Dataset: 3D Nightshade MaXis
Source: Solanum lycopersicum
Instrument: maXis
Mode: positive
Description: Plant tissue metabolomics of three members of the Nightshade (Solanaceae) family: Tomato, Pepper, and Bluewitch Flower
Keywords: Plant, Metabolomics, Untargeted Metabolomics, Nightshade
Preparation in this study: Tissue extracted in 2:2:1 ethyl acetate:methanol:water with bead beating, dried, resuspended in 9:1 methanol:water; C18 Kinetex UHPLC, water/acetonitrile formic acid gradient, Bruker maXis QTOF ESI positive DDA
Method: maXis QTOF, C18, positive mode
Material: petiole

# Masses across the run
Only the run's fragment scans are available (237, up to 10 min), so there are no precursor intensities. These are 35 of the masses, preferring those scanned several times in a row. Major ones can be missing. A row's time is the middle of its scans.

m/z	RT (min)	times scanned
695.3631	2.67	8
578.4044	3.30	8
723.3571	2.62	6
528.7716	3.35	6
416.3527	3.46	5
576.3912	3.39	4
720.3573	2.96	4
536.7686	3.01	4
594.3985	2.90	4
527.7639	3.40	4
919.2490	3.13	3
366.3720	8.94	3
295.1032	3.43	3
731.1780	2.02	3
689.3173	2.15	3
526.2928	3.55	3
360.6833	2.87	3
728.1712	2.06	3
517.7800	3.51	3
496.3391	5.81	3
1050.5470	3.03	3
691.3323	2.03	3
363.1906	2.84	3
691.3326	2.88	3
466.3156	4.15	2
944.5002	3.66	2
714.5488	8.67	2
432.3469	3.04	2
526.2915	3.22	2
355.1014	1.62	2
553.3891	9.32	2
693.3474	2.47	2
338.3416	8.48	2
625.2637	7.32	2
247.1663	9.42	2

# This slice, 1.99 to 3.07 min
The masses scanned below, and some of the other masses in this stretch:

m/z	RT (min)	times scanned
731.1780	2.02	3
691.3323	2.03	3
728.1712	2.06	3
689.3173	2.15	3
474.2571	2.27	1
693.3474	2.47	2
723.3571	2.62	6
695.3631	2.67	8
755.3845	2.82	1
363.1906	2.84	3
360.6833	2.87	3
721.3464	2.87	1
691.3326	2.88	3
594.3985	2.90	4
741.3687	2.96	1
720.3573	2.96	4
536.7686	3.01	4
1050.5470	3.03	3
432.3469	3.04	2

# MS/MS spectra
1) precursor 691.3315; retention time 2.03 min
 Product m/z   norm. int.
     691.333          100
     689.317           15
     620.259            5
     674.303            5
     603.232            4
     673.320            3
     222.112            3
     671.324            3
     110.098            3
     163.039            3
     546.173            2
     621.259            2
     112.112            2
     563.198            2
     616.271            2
Losses from the precursor: NH3 to 674.303, H2O to 673.320, HF to 671.324. Small ions: 112.112 C7H14N+.

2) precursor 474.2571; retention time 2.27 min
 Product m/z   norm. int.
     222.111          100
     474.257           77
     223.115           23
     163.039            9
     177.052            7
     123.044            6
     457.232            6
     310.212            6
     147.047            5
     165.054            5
[M+H]+ of C25H35N3O6, probably Di-dihydrocaffeoyl spermidine, O=C(CCc1ccc(O)c(O)c1)NCCCCNCCCNC(=O)CCc1ccc(O)c(O)c1. Estimated probability 0.77. Likely class: Phenols.
Peak assignments:
  m/z 123.044 C7H7O2+ (piece *Cc1ccc(O)c(O)c1)
  m/z 163.039 C9H7O3+
  m/z 165.054 C9H9O3+ (piece *C(=O)CCc1ccc(O)c(O)c1)
  m/z 177.052 C5H9N2O5+
  m/z 222.111 C12H16NO3+ (piece *CCCNC(=O)CCc1ccc(O)c(O)c1)
  m/z 310.212 C16H28N3O3+ (loss of C9H8O3)
  m/z 457.232 C25H33N2O6+ (loss of NH3)
  m/z 474.257 precursor
Possible structures for C25H35N3O6 [M+H]+ (probability):
  0.77 Di-dihydrocaffeoyl spermidine, O=C(CCc1ccc(O)c(O)c1)NCCCCNCCCNC(=O)CCc1ccc(O)c(O)c1
  0.06 NCCCCN(CCCNC(=O)CCc1ccc(O)c(O)c1)C(=O)CCc1ccc(O)c(O)c1
  0.03 NCCCNCCCCN(C(=O)CCc1ccc(O)c(O)c1)C(=O)CCc1ccc(O)c(O)c1
  0.03 NCCCN(CCCCNC(=O)CCc1ccc(O)c(O)c1)C(=O)CCc1ccc(O)c(O)c1
  0.11 none of these

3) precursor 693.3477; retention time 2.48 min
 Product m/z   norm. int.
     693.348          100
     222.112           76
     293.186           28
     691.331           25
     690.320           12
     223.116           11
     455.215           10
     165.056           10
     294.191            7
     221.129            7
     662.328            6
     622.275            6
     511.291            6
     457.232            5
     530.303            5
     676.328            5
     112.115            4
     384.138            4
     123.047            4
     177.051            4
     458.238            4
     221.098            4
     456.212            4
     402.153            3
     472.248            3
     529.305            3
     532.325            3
[M+H]+ of C37H48N4O9, probably O=C(C=Cc1ccc(O)c(O)c1)NCCCN(CCCCNCCCNC(=O)CCc1ccc(O)c(O)c1)C(=O)CCc1ccc(O)c(O)c1. Estimated probability 0.73. Likely class: Phenols.
Peak assignments:
  m/z 165.056 C9H9O3+
  m/z 177.051 C5H9N2O5+
  m/z 221.098 C16H13O+
  m/z 221.129 C12H17N2O2+
  m/z 222.112 C12H16NO3+
  m/z 293.186 C16H25N2O3+ (piece *CCCCNCCCNC(=O)CCc1ccc(O)c(O)c1)
  m/z 456.212 C24H30N3O6+
  m/z 458.238 C22H36NO9+
  m/z 530.303 C32H40N3O4+ (loss of C5H9NO5)
  m/z 622.275 C33H40N3O9+ (loss of C4H9N)
  m/z 676.328 C37H46N3O9+ (loss of NH3)
  m/z 693.348 precursor
Possible structures for C37H48N4O9 [M+H]+ (probability):
  0.73 O=C(C=Cc1ccc(O)c(O)c1)NCCCN(CCCCNCCCNC(=O)CCc1ccc(O)c(O)c1)C(=O)CCc1ccc(O)c(O)c1
  0.27 none of these

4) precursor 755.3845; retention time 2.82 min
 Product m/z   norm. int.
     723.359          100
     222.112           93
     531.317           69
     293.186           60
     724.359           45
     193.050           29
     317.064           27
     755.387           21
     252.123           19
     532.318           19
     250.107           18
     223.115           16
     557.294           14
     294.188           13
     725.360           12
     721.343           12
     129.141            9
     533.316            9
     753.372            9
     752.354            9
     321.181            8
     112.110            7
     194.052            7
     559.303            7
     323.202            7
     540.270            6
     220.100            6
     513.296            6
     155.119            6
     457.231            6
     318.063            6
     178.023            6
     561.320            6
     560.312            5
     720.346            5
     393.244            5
Losses from the precursor: CH4O to 723.359. Small ions: 155.119 C8H15N2O+.

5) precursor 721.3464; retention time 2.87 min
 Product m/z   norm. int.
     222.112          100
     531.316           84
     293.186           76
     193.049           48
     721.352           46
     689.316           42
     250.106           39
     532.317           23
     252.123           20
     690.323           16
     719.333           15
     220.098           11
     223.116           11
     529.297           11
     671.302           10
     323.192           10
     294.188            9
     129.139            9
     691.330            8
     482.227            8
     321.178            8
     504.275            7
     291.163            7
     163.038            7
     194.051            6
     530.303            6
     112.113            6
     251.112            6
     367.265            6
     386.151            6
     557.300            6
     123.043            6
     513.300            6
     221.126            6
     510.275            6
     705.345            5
Small ions: 129.139 C7H17N2+, 112.113 C7H14N+.

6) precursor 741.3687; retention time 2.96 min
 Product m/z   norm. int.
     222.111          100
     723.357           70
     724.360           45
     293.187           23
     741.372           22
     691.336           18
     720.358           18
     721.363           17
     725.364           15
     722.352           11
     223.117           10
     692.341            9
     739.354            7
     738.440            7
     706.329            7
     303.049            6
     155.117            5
Losses from the precursor: H2O to 723.357, HF to 721.363. Tentative formulas, best first: C42H50FN4O7+ 0.42.

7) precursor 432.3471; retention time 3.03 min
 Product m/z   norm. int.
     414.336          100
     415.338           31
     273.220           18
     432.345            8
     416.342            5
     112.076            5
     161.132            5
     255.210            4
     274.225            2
[M+H]+ of C27H45NO3; a weak lead is CC1CNC2C(C)C3C(CC4C5CCC6CC(O)CCC6(C)C5CCC43C)OC2(O)C1 or something close to it. Estimated probability 0.51. Likely class: Steroids and steroid derivatives.
Peak assignments:
  m/z 112.076 C6H10NO+
  m/z 161.132 C12H17+
  m/z 273.220 C19H29O+ (loss of C8H17NO2)
  m/z 414.336 C27H44NO2+ (loss of H2O)
  m/z 432.345 precursor
Possible structures for C27H45NO3 [M+H]+ (probability):
  0.35 CC1CNC2C(C)C3C(CC4C5CCC6CC(O)CCC6(C)C5CCC43C)OC2(O)C1
  0.06 CC1CNC2(CC1O)OC1CC3C4CCC5CC(O)CCC5(C)C4CCC3(C)C1C2C
  0.03 Peimine, CC1CCC2N(C1)CC1C3CC4C(CC(O)C5CC(O)CCC54C)C3CCC1C2(C)O
  0.56 none of these

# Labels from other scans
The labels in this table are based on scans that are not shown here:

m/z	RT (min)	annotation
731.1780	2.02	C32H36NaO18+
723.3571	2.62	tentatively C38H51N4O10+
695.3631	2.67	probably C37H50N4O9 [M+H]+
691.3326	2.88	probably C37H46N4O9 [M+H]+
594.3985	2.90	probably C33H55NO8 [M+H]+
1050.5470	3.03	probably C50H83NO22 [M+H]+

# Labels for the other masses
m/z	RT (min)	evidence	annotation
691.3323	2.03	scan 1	unlabelled
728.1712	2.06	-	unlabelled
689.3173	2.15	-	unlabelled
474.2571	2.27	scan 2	likely Di-dihydrocaffeoyl spermidine, C25H35N3O6 [M+H]+
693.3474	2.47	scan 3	likely O=C(C=Cc1ccc(O)c(O)c1)NCCCN(CCCCNCCCNC(=O)CCc1ccc(O)c(O)c1)C(=O)CCc1ccc(O)c(O)c1, C37H48N4O9 [M+H]+
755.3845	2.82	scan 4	unlabelled
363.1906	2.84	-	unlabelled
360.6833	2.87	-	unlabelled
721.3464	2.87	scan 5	unlabelled
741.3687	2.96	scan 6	unlabelled
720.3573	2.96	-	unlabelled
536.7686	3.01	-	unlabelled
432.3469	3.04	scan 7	tentatively CC1CNC2C(C)C3C(CC4C5CCC6CC(O)CCC6(C)C5CCC43C)OC2(O)C1 or an isomer, C27H45NO3 [M+H]+